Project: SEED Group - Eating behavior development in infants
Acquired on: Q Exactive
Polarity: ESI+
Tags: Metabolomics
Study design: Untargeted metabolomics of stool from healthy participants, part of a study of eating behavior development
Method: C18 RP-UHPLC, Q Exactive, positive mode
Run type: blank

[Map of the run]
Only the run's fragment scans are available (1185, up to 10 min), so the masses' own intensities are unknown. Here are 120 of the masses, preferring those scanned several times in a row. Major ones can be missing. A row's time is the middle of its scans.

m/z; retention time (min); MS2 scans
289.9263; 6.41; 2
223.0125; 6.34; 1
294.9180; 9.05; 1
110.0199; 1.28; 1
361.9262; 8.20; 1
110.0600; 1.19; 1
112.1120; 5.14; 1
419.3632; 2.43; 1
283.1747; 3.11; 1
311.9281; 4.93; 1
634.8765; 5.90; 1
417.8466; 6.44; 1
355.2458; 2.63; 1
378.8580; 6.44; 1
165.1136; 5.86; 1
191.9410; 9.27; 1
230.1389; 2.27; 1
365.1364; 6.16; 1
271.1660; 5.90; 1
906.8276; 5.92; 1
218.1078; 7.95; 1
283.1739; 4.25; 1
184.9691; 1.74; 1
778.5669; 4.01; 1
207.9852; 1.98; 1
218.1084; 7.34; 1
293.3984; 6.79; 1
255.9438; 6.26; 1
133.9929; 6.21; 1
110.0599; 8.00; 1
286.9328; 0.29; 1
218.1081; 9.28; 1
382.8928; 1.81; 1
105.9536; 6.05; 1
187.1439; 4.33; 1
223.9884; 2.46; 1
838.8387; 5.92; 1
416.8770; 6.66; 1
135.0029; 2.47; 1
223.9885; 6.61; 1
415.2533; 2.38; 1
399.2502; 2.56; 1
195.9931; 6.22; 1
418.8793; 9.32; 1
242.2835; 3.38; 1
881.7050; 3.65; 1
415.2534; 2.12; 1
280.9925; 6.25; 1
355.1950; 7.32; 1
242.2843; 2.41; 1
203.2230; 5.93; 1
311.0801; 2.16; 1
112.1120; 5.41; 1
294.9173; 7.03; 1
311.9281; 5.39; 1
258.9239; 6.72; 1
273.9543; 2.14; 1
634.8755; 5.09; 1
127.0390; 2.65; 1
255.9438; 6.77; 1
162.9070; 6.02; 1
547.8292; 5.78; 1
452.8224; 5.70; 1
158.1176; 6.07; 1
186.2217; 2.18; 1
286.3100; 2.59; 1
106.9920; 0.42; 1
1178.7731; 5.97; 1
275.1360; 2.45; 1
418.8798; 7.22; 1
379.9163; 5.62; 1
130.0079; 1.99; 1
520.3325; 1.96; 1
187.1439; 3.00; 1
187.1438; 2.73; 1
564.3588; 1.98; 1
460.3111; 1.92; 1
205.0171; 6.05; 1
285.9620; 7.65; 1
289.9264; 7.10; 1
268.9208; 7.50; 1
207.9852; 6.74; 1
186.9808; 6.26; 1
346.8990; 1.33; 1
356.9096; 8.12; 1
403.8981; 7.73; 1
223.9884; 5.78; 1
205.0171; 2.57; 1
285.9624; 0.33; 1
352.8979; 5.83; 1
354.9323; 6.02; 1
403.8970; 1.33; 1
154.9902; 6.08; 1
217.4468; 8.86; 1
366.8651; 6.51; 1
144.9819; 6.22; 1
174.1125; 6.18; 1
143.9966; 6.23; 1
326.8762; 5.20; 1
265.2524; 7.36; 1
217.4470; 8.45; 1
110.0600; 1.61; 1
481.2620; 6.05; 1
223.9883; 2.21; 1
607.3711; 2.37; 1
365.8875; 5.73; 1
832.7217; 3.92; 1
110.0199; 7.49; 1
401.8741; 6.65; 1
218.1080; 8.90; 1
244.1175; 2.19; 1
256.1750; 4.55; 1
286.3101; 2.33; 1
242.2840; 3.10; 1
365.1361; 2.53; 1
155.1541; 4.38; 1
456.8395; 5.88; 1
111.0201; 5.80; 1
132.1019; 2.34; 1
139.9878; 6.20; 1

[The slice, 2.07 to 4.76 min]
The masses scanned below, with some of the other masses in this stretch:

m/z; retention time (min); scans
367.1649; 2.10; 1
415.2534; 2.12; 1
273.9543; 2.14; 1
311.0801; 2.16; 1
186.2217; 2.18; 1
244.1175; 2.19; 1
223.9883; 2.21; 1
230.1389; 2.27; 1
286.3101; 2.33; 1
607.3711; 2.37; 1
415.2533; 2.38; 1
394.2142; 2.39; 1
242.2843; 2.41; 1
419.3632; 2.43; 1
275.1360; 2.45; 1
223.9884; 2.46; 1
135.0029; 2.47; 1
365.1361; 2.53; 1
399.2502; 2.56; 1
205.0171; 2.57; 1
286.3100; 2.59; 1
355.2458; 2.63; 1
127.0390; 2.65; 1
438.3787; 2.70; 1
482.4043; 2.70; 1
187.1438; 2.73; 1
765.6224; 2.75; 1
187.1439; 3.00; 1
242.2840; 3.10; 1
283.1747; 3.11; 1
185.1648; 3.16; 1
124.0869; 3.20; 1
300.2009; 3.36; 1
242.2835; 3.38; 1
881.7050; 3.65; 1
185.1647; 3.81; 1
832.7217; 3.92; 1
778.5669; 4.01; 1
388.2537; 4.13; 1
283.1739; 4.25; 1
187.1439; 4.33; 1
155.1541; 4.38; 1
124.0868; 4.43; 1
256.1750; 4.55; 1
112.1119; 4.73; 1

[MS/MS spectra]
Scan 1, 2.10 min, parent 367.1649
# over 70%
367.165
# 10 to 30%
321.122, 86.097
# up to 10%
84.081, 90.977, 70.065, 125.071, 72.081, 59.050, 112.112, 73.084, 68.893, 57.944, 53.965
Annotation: C21H23N2O4+; most likely C21H22N2O4 as [M+H]+. No structure assigned. Estimated probability 0.77.
Peak formulas, by exact mass:
  m/z 367.165 precursor
  m/z 321.122 C19H17N2O3+
  m/z 125.071 C6H9N2O+
  m/z 112.112 C7H14N+
  m/z 86.097 C5H12N+
  m/z 84.081 C5H10N+
  m/z 72.081 C4H10N+
  m/z 70.065 C4H8N+
  m/z 59.050 C3H7O+

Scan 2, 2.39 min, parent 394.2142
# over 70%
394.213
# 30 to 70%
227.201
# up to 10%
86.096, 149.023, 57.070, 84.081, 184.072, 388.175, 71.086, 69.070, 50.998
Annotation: By mass alone: 86.096 C5H12N+, 84.081 C5H10N+, 71.086 C5H11+, 69.070 C5H9+, 57.070 C4H9+. Possible markers: 84.081 (lysine or pipecolate immonium). Formula candidates: C20H32N3O3S+, score 0.10. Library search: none.

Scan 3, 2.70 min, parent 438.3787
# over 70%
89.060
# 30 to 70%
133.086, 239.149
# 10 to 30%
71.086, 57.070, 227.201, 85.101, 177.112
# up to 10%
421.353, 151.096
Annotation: C23H52NO6+; most likely C23H48O6 as [M+NH4]+. No structure assigned. Estimated probability 0.90.
Peak formulas, by exact mass:
  m/z 421.353 C23H49O6+
  m/z 239.149 C10H23O6+
  m/z 227.201 C14H27O2+
  m/z 151.096 C6H15O4+
  m/z 85.101 C6H13+
  m/z 71.086 C5H11+
  m/z 57.070 C4H9+

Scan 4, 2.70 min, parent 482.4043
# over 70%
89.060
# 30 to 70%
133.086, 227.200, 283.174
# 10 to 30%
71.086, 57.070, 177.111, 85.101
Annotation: C25H56NO7+; most likely C25H52O7 as [M+NH4]+. No structure assigned. Estimated probability 0.91. Class: Organooxygen compounds.
Peak formulas, by exact mass:
  m/z 283.174 C12H27O7+
  m/z 227.200 C14H27O2+
  m/z 85.101 C6H13+
  m/z 71.086 C5H11+
  m/z 57.070 C4H9+

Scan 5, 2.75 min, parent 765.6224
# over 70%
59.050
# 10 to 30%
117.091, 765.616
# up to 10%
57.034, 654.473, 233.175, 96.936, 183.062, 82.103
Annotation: [M+Na]+ of C44H86O8; a weak lead is CCCCCCCCCCCCCCCCCC(=O)OCCOCCOCCOCCOCCOC(=O)CCCCCCCCCCCCCCC or something close to it. This ion alone may not settle the call. Estimated probability 0.57.
Peak formulas, by exact mass:
  m/z 765.616 precursor
  m/z 233.175 C12H25O4+
  m/z 183.062 C7H12NaO4+
  m/z 117.091 C6H13O2+
  m/z 59.050 C3H7O+
  m/z 57.034 C3H5O+

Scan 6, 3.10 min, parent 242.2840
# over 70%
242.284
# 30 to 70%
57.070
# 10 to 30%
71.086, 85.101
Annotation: Composition C16H36N+; not identified further. Estimated probability 1.00. Class: Organonitrogen compounds.
Peak formulas, by exact mass:
  m/z 242.284 precursor
  m/z 85.101 C6H13+
  m/z 71.086 C5H11+
  m/z 57.070 C4H9+

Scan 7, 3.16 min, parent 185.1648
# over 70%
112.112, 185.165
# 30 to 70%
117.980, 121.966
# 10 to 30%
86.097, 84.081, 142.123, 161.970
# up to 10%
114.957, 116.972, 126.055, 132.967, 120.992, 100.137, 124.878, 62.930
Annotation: Composition C10H21N2O+; not identified further. Estimated probability 0.99.
Peak formulas, by exact mass:
  m/z 185.165 precursor
  m/z 142.123 C8H16NO+
  m/z 112.112 C7H14N+
  m/z 86.097 C5H12N+
  m/z 84.081 C5H10N+

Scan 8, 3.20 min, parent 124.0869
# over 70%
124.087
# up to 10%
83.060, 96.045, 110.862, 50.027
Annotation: Composition C6H10N3+; not identified further. Estimated probability 0.99.
Peak formulas, by exact mass:
  m/z 124.087 precursor
  m/z 83.060 C4H7N2+

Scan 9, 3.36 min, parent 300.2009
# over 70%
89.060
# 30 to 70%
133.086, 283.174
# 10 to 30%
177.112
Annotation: [M+NH4]+ of C12H26O7: Hexaethylene glycol, OCCOCCOCCOCCOCCOCCO. Estimated probability 0.94. Class: Organooxygen compounds.
Ranked candidates for C12H26O7 [M+NH4]+:
  Hexaethylene glycol, OCCOCCOCCOCCOCCOCCO, p=94%
  not listed, p=6%
Peak formulas, by exact mass:
  m/z 283.174 C12H27O7+
  m/z 133.086 C6H13O3+ (*CCOCCOCCO)
  m/z 89.060 C4H9O2+ (*CCOCCO)

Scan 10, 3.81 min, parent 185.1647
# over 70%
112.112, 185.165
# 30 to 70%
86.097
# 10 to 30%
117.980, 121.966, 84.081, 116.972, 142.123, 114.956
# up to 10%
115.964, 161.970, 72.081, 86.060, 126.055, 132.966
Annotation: Composition C10H21N2O+; not identified further. Estimated probability 0.99.
Peak formulas, by exact mass:
  m/z 185.165 precursor
  m/z 142.123 C8H16NO+
  m/z 112.112 C7H14N+
  m/z 86.097 C5H12N+
  m/z 86.060 C4H8NO+
  m/z 84.081 C5H10N+
  m/z 72.081 C4H10N+

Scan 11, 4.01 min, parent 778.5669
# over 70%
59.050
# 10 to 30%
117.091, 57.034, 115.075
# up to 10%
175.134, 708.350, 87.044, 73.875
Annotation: By mass alone: 117.091 C6H13O2+, 115.075 C6H11O2+, 87.044 C4H7O2+, 59.050 C3H7O+, 57.034 C3H5O+. Formula: undetermined. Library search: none.

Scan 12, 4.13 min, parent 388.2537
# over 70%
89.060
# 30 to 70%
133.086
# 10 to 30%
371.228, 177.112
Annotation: [M+NH4]+ of C16H34O9: Octaethylene glycol, OCCOCCOCCOCCOCCOCCOCCOCCO. Estimated probability 0.90. Class: Organooxygen compounds.
Ranked candidates for C16H34O9 [M+NH4]+:
  Octaethylene glycol, OCCOCCOCCOCCOCCOCCOCCOCCO, p=90%
  not listed, p=10%
Peak formulas, by exact mass:
  m/z 371.228 C16H35O9+
  m/z 177.112 C8H17O4+ (*CCOCCOCCOCCO)
  m/z 133.086 C6H13O3+ (*CCOCCOCCO)
  m/z 89.060 C4H9O2+ (*CCOCCO)

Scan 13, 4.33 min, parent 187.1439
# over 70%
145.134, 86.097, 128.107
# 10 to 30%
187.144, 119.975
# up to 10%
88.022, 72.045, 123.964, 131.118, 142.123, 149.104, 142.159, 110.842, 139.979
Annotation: [M+H]+ of C9H18N2O2: N-(5-acetamidopentyl)acetamide, CC(=O)NCCCCCNC(C)=O, or an isomer much like it. Estimated probability 0.98. Class: Carboxylic acids and derivatives.
Ranked candidates for C9H18N2O2 [M+H]+:
  N-(5-acetamidopentyl)acetamide, CC(=O)NCCCCCNC(C)=O, p=49%
  not listed, p=51%
Peak formulas, by exact mass:
  m/z 187.144 precursor
  m/z 145.134 C7H17N2O+
  m/z 142.123 C8H16NO+
  m/z 131.118 C6H15N2O+
  m/z 128.107 C7H14NO+
  m/z 86.097 C5H12N+
  m/z 72.045 C3H6NO+

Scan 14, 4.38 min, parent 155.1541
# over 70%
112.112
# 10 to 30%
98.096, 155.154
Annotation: C9H19N2+; most likely C9H18N2 as [M+H]+. No structure assigned. Estimated probability 0.89.
Peak formulas, by exact mass:
  m/z 155.154 precursor
  m/z 112.112 C7H14N+
  m/z 98.096 C6H12N+

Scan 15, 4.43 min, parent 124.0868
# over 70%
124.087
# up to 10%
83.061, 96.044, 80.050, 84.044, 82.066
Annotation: Composition C6H10N3+; not identified further. Estimated probability 1.00.
Peak formulas, by exact mass:
  m/z 124.087 precursor
  m/z 83.061 C4H7N2+
  m/z 82.066 C5H8N+
  m/z 80.050 C5H6N+

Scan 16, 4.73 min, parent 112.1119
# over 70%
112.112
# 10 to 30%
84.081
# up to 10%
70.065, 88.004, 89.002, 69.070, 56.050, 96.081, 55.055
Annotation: Composition C7H14N+; not identified further. Estimated probability 1.00.
Peak formulas, by exact mass:
  m/z 112.112 precursor
  m/z 96.081 C6H10N+
  m/z 84.081 C5H10N+
  m/z 70.065 C4H8N+
  m/z 69.070 C5H9+
  m/z 56.050 C3H6N+
  m/z 55.055 C4H7+

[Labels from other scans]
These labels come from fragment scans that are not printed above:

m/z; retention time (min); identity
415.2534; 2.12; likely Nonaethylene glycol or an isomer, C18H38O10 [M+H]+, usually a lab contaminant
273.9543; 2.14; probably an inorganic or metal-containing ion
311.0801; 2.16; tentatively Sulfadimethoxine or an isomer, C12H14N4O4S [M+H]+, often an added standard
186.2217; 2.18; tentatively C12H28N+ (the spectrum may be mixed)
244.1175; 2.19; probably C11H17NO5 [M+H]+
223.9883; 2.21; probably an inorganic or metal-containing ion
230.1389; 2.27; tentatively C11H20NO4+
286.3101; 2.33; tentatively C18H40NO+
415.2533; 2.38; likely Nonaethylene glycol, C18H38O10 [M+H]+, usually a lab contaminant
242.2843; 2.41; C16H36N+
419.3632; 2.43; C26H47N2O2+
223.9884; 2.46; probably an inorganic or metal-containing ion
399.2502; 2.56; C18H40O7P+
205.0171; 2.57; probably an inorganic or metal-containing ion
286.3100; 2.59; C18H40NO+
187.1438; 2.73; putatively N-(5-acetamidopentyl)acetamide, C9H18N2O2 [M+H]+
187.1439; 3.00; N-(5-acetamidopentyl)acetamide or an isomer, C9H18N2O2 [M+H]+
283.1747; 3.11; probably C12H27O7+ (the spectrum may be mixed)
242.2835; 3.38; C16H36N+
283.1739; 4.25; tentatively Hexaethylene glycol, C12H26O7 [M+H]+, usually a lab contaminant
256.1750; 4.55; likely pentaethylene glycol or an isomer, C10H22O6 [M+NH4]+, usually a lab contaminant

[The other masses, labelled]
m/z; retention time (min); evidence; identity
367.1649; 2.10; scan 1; probably C21H22N2O4 [M+H]+
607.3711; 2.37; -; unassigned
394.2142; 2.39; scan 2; unassigned
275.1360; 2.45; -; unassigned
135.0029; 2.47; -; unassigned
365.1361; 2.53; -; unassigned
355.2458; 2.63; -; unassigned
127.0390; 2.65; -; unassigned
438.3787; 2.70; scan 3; probably C23H48O6 [M+NH4]+
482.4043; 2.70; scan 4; probably C25H52O7 [M+NH4]+
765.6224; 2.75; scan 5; tentatively CCCCCCCCCCCCCCCCCC(=O)OCCOCCOCCOCCOCCOC(=O)CCCCCCCCCCCCCCC or an isomer, C44H86O8 [M+Na]+, usually a lab contaminant
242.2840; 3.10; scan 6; C16H36N+
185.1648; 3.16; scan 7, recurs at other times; C10H21N2O+ (perhaps background, or a peak's tail)
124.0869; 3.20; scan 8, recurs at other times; C6H10N3+ (perhaps background, or a peak's tail)
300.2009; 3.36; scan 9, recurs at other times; Hexaethylene glycol, C12H26O7 [M+NH4]+, usually a lab contaminant (perhaps background, or a peak's tail)
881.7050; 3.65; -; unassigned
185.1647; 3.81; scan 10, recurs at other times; C10H21N2O+ (perhaps background, or a peak's tail)
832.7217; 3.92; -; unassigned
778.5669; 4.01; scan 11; unassigned
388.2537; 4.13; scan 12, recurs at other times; Octaethylene glycol, C16H34O9 [M+NH4]+, usually a lab contaminant (perhaps background, or a peak's tail)
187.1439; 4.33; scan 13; N-(5-acetamidopentyl)acetamide or an isomer, C9H18N2O2 [M+H]+
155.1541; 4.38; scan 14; probably C9H18N2 [M+H]+
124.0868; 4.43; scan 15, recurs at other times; C6H10N3+ (perhaps background, or a peak's tail)
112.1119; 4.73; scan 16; C7H14N+